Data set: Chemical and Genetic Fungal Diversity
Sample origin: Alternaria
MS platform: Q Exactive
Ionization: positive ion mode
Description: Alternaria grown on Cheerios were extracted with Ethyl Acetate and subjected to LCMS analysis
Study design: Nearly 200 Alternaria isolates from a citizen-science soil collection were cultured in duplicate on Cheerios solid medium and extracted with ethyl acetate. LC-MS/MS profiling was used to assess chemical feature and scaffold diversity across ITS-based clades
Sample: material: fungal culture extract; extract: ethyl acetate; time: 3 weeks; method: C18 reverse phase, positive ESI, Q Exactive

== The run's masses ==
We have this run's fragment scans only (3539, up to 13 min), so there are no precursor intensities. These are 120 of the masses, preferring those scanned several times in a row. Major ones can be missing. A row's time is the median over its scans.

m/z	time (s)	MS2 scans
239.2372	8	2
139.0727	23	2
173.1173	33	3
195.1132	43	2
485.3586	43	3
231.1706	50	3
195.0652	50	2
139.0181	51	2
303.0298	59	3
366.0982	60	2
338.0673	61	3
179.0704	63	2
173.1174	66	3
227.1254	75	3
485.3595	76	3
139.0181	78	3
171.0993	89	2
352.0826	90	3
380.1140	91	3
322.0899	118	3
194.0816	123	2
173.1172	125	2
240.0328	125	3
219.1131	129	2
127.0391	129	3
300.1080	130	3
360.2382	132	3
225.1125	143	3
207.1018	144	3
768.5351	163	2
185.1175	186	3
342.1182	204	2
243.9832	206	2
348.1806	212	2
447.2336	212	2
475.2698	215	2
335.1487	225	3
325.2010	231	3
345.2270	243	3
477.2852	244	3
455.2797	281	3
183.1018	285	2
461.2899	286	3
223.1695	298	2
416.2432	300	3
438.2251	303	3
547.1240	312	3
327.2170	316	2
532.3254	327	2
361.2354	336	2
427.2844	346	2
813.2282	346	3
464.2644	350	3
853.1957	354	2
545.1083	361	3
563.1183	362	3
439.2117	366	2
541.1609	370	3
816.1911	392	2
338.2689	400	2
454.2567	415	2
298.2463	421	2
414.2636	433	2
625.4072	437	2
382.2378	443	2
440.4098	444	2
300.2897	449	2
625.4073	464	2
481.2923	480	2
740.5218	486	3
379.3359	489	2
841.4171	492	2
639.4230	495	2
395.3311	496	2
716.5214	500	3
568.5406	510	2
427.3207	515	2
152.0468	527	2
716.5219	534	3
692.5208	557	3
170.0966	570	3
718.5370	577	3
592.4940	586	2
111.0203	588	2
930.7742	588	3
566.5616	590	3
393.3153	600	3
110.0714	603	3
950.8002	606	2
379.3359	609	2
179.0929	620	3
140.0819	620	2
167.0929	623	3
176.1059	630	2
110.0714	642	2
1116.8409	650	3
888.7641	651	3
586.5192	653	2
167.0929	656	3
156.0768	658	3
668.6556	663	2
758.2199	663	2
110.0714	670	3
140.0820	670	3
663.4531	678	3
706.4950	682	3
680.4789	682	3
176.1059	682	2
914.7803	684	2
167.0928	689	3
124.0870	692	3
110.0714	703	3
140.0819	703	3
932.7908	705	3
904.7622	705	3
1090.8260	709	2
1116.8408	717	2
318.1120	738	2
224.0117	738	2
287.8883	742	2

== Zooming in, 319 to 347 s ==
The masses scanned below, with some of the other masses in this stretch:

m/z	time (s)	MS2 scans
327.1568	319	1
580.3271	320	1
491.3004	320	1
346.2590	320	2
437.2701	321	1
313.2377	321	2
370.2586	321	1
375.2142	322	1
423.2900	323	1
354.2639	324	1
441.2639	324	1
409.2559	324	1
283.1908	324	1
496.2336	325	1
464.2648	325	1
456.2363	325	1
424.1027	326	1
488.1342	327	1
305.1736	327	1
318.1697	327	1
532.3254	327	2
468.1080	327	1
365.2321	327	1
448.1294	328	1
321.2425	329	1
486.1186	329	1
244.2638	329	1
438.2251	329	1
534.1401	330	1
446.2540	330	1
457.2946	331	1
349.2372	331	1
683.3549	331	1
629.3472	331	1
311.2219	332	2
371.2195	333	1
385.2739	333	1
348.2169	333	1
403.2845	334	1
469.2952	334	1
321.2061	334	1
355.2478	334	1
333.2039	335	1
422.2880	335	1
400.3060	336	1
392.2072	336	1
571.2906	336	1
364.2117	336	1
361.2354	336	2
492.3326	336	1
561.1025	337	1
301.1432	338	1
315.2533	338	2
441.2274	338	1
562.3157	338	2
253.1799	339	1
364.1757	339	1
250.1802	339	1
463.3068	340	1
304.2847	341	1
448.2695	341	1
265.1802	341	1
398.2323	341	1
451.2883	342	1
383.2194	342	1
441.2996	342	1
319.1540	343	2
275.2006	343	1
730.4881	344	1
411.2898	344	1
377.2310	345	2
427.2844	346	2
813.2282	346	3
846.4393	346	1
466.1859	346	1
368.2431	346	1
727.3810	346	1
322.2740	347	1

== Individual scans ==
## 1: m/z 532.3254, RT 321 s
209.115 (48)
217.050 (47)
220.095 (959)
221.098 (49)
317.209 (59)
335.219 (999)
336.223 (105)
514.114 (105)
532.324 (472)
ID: Likely formula C28H47NO7 ([M+Na]+, ion C28H47NNaO7+). This scan alone may not settle the call. Estimated probability 0.87.
Peaks: 532.324 C28H47NNaO7+ (precursor); 335.219 C18H32NaO4+ (loss of C10H15NO3); 317.209 C18H30NaO3+; 220.095 C10H15NNaO3+; 217.050 C12H9O4+; 209.115 C10H18NaO3+

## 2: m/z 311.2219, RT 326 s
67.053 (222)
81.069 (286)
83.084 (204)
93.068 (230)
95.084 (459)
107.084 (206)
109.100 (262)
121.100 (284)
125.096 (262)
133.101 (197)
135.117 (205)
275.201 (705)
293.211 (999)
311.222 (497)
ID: Ion formula C18H31O4+; adduct and structure open. This scan alone may not settle the call. Estimated probability 0.98.
Peaks: 311.222 C18H31O4+ (precursor); 293.211 C18H29O3+ (loss of H2O); 275.201 C18H27O2+ (loss of 2 H2O); 135.117 C10H15+ (loss of C8H16O4); 133.101 C10H13+ (loss of C8H18O4); 125.096 C8H13O+ (loss of C10H18O3)

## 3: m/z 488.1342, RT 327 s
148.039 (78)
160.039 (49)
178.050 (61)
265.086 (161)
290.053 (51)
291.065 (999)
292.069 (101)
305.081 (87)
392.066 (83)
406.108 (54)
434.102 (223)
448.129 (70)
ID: Ion formula probably C27H22NO8+. This scan alone may not settle the call. Estimated probability 0.76.
Peaks: 434.102 C27H16NO5+ (loss of 3 H2O); 406.108 C26H16NO4+; 305.081 C19H13O4+ (loss of C8H9NO4); 291.065 C18H11O4+ (loss of C9H11NO4); 265.086 C17H13O3+; 178.050 C9H8NO3+; 160.039 C9H6NO2+; 148.039 C8H6NO2+

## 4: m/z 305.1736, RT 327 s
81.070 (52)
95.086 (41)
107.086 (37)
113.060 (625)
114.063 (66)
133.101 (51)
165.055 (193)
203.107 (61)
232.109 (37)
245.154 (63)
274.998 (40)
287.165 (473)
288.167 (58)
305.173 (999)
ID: Mass differences fit C2H4O2 to 245.154. Low-mass fragments fit 133.101 C10H13+, 113.060 C6H9O2+, 107.086 C8H11+, 95.086 C7H11+, 81.070 C6H9+.

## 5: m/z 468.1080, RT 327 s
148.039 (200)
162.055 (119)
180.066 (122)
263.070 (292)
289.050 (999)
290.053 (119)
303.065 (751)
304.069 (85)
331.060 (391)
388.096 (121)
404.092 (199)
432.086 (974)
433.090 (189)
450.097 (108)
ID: Ion formula C27H18NO7+; adduct and structure open. Estimated probability 0.93.
Peaks: 450.097 C27H16NO6+ (loss of H2O); 432.086 C27H14NO5+ (loss of 2 H2O); 404.092 C26H14NO4+ (loss of CH2O2 + H2O); 388.096 C26H14NO3+ (loss of CH4O4); 331.060 C20H11O5+ (loss of C7H7NO2); 303.065 C19H11O4+ (loss of C8H7NO3); 263.070 C17H11O3+; 162.055 C9H8NO2+; 148.039 C8H6NO2+

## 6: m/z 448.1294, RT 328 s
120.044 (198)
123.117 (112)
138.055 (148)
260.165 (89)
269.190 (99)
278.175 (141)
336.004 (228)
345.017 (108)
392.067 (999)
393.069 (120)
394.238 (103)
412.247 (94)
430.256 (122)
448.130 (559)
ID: Mass differences fit C4H8 to 392.067. Low-mass fragments fit 138.055 C7H8NO2+, 123.117 C9H15+. Formula candidates: C18H28NO8P2+, score 0.10.

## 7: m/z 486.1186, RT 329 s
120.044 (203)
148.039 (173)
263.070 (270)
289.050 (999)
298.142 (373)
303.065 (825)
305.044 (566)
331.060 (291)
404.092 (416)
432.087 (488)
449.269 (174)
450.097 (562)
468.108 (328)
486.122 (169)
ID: Likely formula C27H19NO8 ([M+H]+, ion C27H20NO8+). Estimated probability 0.76.
Peaks: 486.122 C27H20NO8+ (precursor); 468.108 C27H18NO7+ (loss of H2O); 450.097 C27H16NO6+ (loss of 2 H2O); 432.087 C27H14NO5+ (loss of 3 H2O); 404.092 C26H14NO4+; 331.060 C20H11O5+ (loss of C7H9NO3); 303.065 C19H11O4+ (loss of C8H9NO4); 263.070 C17H11O3+; 148.039 C8H6NO2+; 120.044 C7H6NO+

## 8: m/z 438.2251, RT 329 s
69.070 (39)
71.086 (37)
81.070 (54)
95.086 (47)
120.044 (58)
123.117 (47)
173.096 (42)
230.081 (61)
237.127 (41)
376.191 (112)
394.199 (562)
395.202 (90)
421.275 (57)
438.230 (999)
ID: Low-mass fragments fit 123.117 C9H15+, 95.086 C7H11+, 81.070 C6H9+, 71.086 C5H11+, 69.070 C5H9+.

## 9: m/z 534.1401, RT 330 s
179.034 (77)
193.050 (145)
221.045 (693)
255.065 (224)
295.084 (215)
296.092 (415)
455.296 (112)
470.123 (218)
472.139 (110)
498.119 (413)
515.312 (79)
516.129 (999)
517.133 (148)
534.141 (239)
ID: Ion formula probably C28H24NO10+. Estimated probability 0.90.
Peaks: 534.141 C28H24NO10+ (precursor); 516.129 C28H22NO9+ (loss of H2O); 498.119 C28H20NO8+ (loss of 2 H2O); 472.139 C27H22NO7+ (loss of CH2O3); 470.123 C27H20NO7+ (loss of CH2O2 + H2O); 296.092 C17H14NO4+; 295.084 C17H13NO4+•; 255.065 C15H11O4+; 221.045 C11H9O5+; 193.050 C10H9O4+; 179.034 C9H7O4+

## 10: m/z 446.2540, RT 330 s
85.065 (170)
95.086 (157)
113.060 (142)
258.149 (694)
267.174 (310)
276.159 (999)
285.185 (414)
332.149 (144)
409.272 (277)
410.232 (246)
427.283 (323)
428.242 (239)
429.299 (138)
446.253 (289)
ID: Ion formula probably C25H36NO6+. Estimated probability 0.63.
Peaks: 446.253 C25H36NO6+ (precursor); 428.242 C25H34NO5+ (loss of H2O); 410.232 C25H32NO4+ (loss of 2 H2O); 332.149 C18H22NO5+ (loss of C7H14O); 285.185 C19H25O2+ (loss of C6H11NO4); 276.159 C16H22NO3+ (loss of C9H14O3); 267.174 C19H23O+ (loss of C6H13NO5); 258.149 C16H20NO2+ (loss of C9H16O4); 113.060 C6H9O2+; 95.086 C7H11+; 85.065 C5H9O+

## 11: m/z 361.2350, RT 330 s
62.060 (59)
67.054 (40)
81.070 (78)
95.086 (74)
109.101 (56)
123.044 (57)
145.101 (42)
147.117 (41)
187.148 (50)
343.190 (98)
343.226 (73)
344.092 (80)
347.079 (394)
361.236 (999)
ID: Ion formula probably C20H34NaO4+.

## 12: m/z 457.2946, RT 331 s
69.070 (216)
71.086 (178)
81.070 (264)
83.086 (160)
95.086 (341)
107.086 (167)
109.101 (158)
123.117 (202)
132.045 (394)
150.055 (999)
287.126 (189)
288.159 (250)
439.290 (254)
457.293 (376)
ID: Ion formula C28H41O5+; adduct and structure open. This scan alone may not settle the call. Estimated probability 0.96.
Candidates for C28H40O5 [M+H]+, with the chance of each: C=C1CCC2CC3=C(OC2(C)CC=CC(C)(C)CC1O)C(C)(C)C(=O)C(C(=O)C(C)C)=C3O (0.07); C=C(C)C1CC(O)C2(C)CCC3CC4=C(OC3(C)CC12)C(C)(C)C(=O)C(C(=O)C(C)C)=C4O (0.05); not listed (0.88)
Peaks: 457.293 C28H41O5+ (precursor); 123.117 C9H15+; 109.101 C8H13+; 107.086 C8H11+; 95.086 C7H11+; 83.086 C6H11+; 81.070 C6H9+; 71.086 C5H11+; 69.070 C5H9+

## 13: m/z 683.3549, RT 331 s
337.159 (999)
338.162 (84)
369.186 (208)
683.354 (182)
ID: Unassigned.

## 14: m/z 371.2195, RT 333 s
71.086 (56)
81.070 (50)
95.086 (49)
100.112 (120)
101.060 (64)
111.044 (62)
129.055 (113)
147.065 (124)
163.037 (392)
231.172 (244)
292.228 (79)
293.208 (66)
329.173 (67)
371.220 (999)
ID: Likely formula C21H32O4 ([M+Na]+, ion C21H32NaO4+). This scan alone may not settle the call. Estimated probability 0.88.
Peaks: 371.220 C21H32NaO4+ (precursor); 329.173 C18H26NaO4+ (loss of C3H6); 231.172 C14H24NaO+ (loss of C7H8O3); 163.037 C7H8NaO3+; 147.065 C6H11O4+; 129.055 C6H9O3+; 111.044 C6H7O2+; 101.060 C5H9O2+; 95.086 C7H11+; 81.070 C6H9+; 71.086 C5H11+

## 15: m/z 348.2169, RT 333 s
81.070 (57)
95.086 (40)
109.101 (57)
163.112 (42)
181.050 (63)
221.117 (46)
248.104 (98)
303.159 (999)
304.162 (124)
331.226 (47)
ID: Ion formula probably C20H30NO4+. Estimated probability 0.59.
Peaks: 303.159 C18H23O4+ (loss of C2H7N); 221.117 C13H17O3+ (loss of C7H13NO); 181.050 C9H9O4+ (loss of C11H21N); 163.112 C11H15O+ (loss of C9H15NO3); 109.101 C8H13+; 95.086 C7H11+; 81.070 C6H9+

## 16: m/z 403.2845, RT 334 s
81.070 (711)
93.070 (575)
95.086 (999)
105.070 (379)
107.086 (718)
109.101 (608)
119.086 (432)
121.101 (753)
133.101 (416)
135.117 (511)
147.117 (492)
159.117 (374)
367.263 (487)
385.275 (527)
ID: [M+H]+ of C25H38O4; best candidate, uncertain: terpestacin, CC1=CCC2(C)C(=O)C(O)=C(C(C)CO)C2CC=C(C)C(O)CCC(C)=CCC1. Estimated probability 0.51.
Candidates for C25H38O4 [M+H]+, with the chance of each: terpestacin, CC1=CCC2(C)C(=O)C(O)=C(C(C)CO)C2CC=C(C)C(O)CCC(C)=CCC1 (0.51); not listed (0.49)
Peaks: 385.275 C25H37O3+ (loss of H2O); 367.263 C25H35O2+ (loss of 2 H2O); 159.117 C12H15+; 147.117 C11H15+; 135.117 C10H15+; 133.101 C10H13+; 119.086 C9H11+; 109.101 C8H13+; 107.086 C8H11+; 105.070 C8H9+; 95.086 C7H11+; 93.070 C7H9+; 81.070 C6H9+

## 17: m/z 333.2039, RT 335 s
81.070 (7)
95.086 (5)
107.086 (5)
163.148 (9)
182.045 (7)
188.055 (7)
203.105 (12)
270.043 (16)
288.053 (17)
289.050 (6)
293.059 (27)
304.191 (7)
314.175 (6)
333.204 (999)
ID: Ion formula C18H30NaO4+; adduct and structure open. This scan alone may not settle the call.

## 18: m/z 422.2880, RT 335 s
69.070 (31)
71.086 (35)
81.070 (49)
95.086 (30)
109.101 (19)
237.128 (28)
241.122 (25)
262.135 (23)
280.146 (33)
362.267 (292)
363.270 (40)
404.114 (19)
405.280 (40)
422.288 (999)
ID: Likely formula C22H41NO5 ([M+Na]+, ion C22H41NNaO5+). Estimated probability 0.77.
Peaks: 422.288 C22H41NNaO5+ (precursor); 362.267 C20H37NNaO3+ (loss of C2H4O2); 109.101 C8H13+; 95.086 C7H11+; 81.070 C6H9+; 71.086 C5H11+; 69.070 C5H9+

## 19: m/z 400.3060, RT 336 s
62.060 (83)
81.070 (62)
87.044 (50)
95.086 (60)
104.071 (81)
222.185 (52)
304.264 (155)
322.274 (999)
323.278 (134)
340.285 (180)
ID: Elutes with scan 18, and the two masses fit one molecule, C22H41NO5, as [M+Na]+ there and [M+H]+ here. That would make the ion C22H42NO5+.
Peaks: 340.285 C20H38NO3+ (loss of C2H4O2); 322.274 C20H36NO2+ (loss of C2H6O3); 304.264 C20H34NO+; 222.185 C14H24NO+ (loss of C8H18O4); 104.071 C4H10NO2+; 95.086 C7H11+; 87.044 C4H7O2+; 81.070 C6H9+; 62.060 C2H8NO+

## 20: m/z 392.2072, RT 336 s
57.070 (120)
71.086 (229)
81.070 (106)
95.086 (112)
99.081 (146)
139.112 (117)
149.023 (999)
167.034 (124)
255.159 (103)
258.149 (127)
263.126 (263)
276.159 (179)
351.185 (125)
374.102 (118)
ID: Likely formula C21H29NO6 ([M+H]+, ion C21H30NO6+). Estimated probability 0.78.
Peaks: 276.159 C16H22NO3+ (loss of C5H8O3); 258.149 C16H20NO2+ (loss of C5H10O4); 255.159 C14H23O4+ (loss of C7H7NO2); 167.034 C8H7O4+; 149.023 C8H5O3+; 139.112 C9H15O+; 99.081 C6H11O+; 95.086 C7H11+; 81.070 C6H9+; 71.086 C5H11+; 57.070 C4H9+

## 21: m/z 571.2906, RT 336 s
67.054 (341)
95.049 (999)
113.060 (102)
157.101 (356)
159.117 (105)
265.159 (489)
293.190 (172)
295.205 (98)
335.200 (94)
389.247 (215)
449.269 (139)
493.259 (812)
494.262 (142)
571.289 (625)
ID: Ion formula probably C32H43O9+. Estimated probability 0.76.
Peaks: 571.289 C32H43O9+ (precursor); 493.259 C30H37O6+ (loss of C2H6O3); 449.269 C29H37O4+ (loss of C3H6O5); 389.247 C27H33O2+ (loss of C5H10O7); 335.200 C23H27O2+; 295.205 C21H27O+; 293.190 C21H25O+; 265.159 C19H21O+; 159.117 C12H15+; 157.101 C12H13+; 113.060 C6H9O2+; 95.049 C6H7O+; 67.054 C5H7+

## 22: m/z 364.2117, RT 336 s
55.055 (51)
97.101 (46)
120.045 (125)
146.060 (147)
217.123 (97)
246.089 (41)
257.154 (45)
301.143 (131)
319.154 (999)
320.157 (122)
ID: Ion formula probably C20H30NO5+. Estimated probability 0.63.
Peaks: 319.154 C18H23O5+ (loss of C2H7N); 301.143 C18H21O4+; 257.154 C17H21O2+ (loss of C3H9NO3); 217.123 C14H17O2+ (loss of C6H13NO3); 97.101 C7H13+; 55.055 C4H7+

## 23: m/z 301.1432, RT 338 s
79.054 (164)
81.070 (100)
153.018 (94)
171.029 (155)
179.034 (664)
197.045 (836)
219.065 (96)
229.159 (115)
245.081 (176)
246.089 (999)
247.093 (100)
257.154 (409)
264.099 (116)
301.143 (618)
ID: Ion formula probably C18H21O4+. Estimated probability 0.78.
Peaks: 301.143 C18H21O4+ (precursor); 257.154 C17H21O2+ (loss of CO2); 246.089 C14H14O4+•; 245.081 C14H13O4+ (loss of C4H8); 229.159 C16H21O+ (loss of C2O3); 219.065 C12H11O4+ (loss of C6H10); 179.034 C9H7O4+ (loss of C9H14); 153.018 C7H5O4+ (loss of C11H16); 81.070 C6H9+; 79.054 C6H7+

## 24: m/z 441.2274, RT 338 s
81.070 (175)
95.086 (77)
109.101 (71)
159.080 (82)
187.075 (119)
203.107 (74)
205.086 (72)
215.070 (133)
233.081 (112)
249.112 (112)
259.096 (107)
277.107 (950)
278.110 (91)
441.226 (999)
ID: Likely formula C26H32O6 ([M+H]+, ion C26H33O6+). Estimated probability 0.75.
Peaks: 441.226 C26H33O6+ (precursor); 277.107 C15H17O5+ (loss of C11H16O); 259.096 C15H15O4+ (loss of C11H18O2); 249.112 C14H17O4+ (loss of C12H16O2); 233.081 C13H13O4+; 215.070 C13H11O3+; 205.086 C12H13O3+; 203.107 C13H15O2+; 187.075 C12H11O2+; 159.080 C11H11O+; 109.101 C8H13+; 95.086 C7H11+; 81.070 C6H9+

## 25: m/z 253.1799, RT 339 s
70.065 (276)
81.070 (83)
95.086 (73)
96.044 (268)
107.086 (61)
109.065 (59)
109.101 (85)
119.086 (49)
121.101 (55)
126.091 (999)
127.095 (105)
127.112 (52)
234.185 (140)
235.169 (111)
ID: Mass differences fit H2O to 235.169. Low-mass fragments fit 127.112 C8H15O+, 109.101 C8H13+, 109.065 C7H9O+, 107.086 C8H11+, 95.086 C7H11+, 81.070 C6H9+.

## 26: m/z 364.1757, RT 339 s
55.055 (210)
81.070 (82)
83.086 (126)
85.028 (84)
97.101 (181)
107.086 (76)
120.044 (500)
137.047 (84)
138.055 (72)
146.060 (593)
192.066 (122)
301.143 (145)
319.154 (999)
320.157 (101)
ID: Ion formula C19H26NO6+; adduct and structure open. Estimated probability 0.97.
Peaks: 319.154 C18H23O5+ (loss of CH3NO); 301.143 C18H21O4+ (loss of CH5NO2); 192.066 C10H10NO3+ (loss of C9H16O3); 146.060 C9H8NO+; 138.055 C7H8NO2+; 120.044 C7H6NO+; 107.086 C8H11+; 97.101 C7H13+; 85.028 C4H5O2+; 83.086 C6H11+; 81.070 C6H9+; 55.055 C4H7+

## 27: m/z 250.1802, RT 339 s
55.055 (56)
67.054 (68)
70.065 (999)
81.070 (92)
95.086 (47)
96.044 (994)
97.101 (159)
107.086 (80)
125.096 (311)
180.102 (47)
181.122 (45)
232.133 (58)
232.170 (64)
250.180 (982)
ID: [M+H]+ of C15H23NO2; best candidate, uncertain: 1-(2,3-dihydro-1H-pyrrol-1-yl)-2-methyldec-8-ene-1,3-dione, CC=CCCCCC(=O)C(C)C(=O)N1C=CCC1. Estimated probability 0.51. Class: Organooxygen compounds.
Candidates for C15H23NO2 [M+H]+, with the chance of each: 1-(2,3-dihydro-1H-pyrrol-1-yl)-2-methyldec-8-ene-1,3-dione, CC=CCCCCC(=O)C(C)C(=O)N1C=CCC1 (0.51); not listed (0.49)
Peaks: 250.180 C15H24NO2+ (precursor); 232.170 C15H22NO+ (loss of H2O); 181.122 C11H17O2+ (loss of C4H7N); 180.102 C10H14NO2+ (loss of C5H10); 125.096 C8H13O+ (loss of C7H11NO); 107.086 C8H11+ (loss of C7H13NO2); 97.101 C7H13+ (loss of C8H11NO2); 96.044 C5H6NO+ (loss of C10H18O); 95.086 C7H11+ (loss of C8H13NO2); 81.070 C6H9+ (loss of C9H15NO2); 70.065 C4H8N+ (loss of C11H16O2); 67.054 C5H7+ (loss of C10H17NO2); 55.055 C4H7+ (loss of C11H17NO2)

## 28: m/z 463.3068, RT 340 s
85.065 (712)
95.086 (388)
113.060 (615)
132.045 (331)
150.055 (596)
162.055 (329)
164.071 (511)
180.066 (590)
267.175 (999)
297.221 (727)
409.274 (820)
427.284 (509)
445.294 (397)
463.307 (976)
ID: Likely formula C27H42O6 ([M+H]+, ion C27H43O6+). Estimated probability 0.83. Class: Steroids and steroid derivatives.
Peaks: 463.307 C27H43O6+ (precursor); 445.294 C27H41O5+ (loss of H2O); 427.284 C27H39O4+ (loss of 2 H2O); 409.274 C27H37O3+ (loss of 3 H2O); 297.221 C21H29O+ (loss of C6H14O5); 113.060 C6H9O2+; 95.086 C7H11+; 85.065 C5H9O+

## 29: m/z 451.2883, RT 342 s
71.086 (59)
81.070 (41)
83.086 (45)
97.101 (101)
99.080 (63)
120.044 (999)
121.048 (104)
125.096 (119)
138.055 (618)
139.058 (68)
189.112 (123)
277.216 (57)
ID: Likely formula C25H39NO6 ([M+H]+, ion C25H40NO6+). What was isolated is the M+1 isotope of that ion. Estimated probability 0.83.

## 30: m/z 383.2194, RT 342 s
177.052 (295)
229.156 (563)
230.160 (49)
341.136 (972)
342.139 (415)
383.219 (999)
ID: Likely formula C22H32O4 ([M+Na]+, ion C22H32NaO4+).

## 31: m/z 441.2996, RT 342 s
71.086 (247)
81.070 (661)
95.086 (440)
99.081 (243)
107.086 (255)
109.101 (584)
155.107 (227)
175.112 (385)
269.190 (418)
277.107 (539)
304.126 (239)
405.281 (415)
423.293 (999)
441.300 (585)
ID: Ion formula C28H41O4+; adduct and structure open. Estimated probability 0.94.
Peaks: 441.300 C28H41O4+ (precursor); 269.190 C19H25O+ (loss of C9H16O3); 175.112 C12H15O+; 155.107 C9H15O2+; 109.101 C8H13+; 107.086 C8H11+; 99.081 C6H11O+; 95.086 C7H11+; 81.070 C6H9+; 71.086 C5H11+

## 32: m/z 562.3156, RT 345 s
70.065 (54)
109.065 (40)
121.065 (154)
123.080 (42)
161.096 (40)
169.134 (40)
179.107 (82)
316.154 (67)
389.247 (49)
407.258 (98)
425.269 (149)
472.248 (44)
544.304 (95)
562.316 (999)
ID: Mass differences fit H2O to 544.304. Formula candidates: C34H44NO6+, score 0.80. If C34H44NO6+: assigned ions: 544.304 C34H42NO5+, 472.248 C30H34NO4+, 425.269 C27H37O4+, 407.258 C27H35O3+, 389.247 C27H33O2+, 316.154 C18H22NO4+, 179.107 C11H15O2+, 161.096 C11H13O+, 123.080 C8H11O+, 121.065 C8H9O+, 109.065 C7H9O+, 70.065 C4H8N+.

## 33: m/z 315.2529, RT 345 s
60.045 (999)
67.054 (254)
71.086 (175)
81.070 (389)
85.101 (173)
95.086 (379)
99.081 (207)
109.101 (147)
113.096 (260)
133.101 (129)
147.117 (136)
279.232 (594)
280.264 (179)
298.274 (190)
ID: Ion formula C18H35O4+; adduct and structure open. Estimated probability 1.00.
Peaks: 279.232 C18H31O2+ (loss of 2 H2O); 147.117 C11H15+; 133.101 C10H13+; 113.096 C7H13O+; 109.101 C8H13+; 99.081 C6H11O+; 95.086 C7H11+; 85.101 C6H13+; 81.070 C6H9+; 71.086 C5H11+; 67.054 C5H7+

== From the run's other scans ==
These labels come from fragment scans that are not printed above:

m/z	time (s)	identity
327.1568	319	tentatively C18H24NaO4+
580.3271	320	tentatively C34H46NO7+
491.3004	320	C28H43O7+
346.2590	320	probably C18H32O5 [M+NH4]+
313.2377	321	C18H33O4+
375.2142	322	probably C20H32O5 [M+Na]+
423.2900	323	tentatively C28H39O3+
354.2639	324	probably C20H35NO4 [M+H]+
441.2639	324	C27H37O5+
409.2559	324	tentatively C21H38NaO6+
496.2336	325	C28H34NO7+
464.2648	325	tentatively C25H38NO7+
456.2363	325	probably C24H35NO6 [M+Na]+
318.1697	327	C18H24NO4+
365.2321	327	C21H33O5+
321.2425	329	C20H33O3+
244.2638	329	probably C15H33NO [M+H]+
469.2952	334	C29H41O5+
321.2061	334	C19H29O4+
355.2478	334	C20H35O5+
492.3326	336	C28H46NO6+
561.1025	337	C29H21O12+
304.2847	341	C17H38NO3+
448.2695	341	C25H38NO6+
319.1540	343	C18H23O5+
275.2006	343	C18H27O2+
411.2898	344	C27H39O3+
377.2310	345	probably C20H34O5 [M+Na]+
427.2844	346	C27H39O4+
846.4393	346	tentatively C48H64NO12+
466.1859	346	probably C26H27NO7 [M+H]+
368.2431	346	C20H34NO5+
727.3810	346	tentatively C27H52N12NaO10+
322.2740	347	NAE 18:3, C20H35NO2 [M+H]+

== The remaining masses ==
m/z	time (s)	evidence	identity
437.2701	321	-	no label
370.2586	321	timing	probably [M+NH4]+ of the molecule that gives 375.2142 (C20H32O5)
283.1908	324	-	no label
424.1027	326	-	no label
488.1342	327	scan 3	tentatively C27H22NO8+
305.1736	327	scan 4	no label
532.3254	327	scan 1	probably C28H47NO7 [M+Na]+
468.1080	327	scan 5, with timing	probably [M+H-H2O]+ of the molecule that gives 486.1186 (C27H19NO8)
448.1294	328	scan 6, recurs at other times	no label (perhaps background, or a peak's tail)
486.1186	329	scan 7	probably C27H19NO8 [M+H]+
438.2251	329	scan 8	no label
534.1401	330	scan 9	tentatively C28H24NO10+
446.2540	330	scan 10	tentatively C25H36NO6+
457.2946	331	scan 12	probably C28H41O5+
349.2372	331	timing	probably [M+H]+ of the molecule that gives 371.2195 (C21H32O4)
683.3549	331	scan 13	no label
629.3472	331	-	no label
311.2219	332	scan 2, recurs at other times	probably C18H31O4+ (perhaps background, or a peak's tail)
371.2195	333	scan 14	probably C21H32O4 [M+Na]+
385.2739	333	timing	probably [M+H-H2O]+ of the molecule that gives 403.2845 (tentatively terpestacin)
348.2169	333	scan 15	tentatively C20H30NO4+
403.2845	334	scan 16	tentatively terpestacin, C25H38O4 [M+H]+
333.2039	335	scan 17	probably C18H30NaO4+
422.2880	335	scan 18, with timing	probably [M+Na]+ of the molecule that gives 400.3060 (C22H41NO5)
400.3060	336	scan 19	probably C22H41NO5 [M+H]+
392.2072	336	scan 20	probably C21H29NO6 [M+H]+
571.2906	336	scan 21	tentatively C32H43O9+
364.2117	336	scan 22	tentatively C20H30NO5+
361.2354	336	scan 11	tentatively C20H34NaO4+
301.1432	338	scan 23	tentatively C18H21O4+
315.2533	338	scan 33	C18H35O4+
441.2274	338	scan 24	probably C26H32O6 [M+H]+
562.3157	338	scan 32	no label
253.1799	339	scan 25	no label
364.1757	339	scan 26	C19H26NO6+
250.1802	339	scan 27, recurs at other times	tentatively 1-(2,3-dihydro-1H-pyrrol-1-yl)-2-methyldec-8-ene-1,3-dione, C15H23NO2 [M+H]+ (perhaps background, or a peak's tail)
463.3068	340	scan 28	probably C27H42O6 [M+H]+
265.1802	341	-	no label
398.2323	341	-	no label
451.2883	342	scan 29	perhaps an isotope peak of C25H40NO6+
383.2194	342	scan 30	probably C22H32O4 [M+Na]+
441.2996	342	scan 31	C28H41O4+
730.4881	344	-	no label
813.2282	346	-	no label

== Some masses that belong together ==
- At 322 s, 2 masses probably come from one molecule, C20H32O5: 375.2142 [M+Na]+ and 370.2586 [M+NH4]+.
- At 329 s, 2 masses probably come from one molecule, C27H19NO8: 486.1186 [M+H]+ and 468.1080 [M+H-H2O]+.
- At 333 s, 2 masses probably come from one molecule, C21H32O4: 371.2195 [M+Na]+ and 349.2372 [M+H]+.
- At 334 s, 2 masses probably come from one molecule, tentatively terpestacin (C25H38O4): 403.2845 [M+H]+ and 385.2739 [M+H-H2O]+.
- At 336 s, 2 masses probably come from one molecule, C22H41NO5: 400.3060 [M+H]+ and 422.2880 [M+Na]+.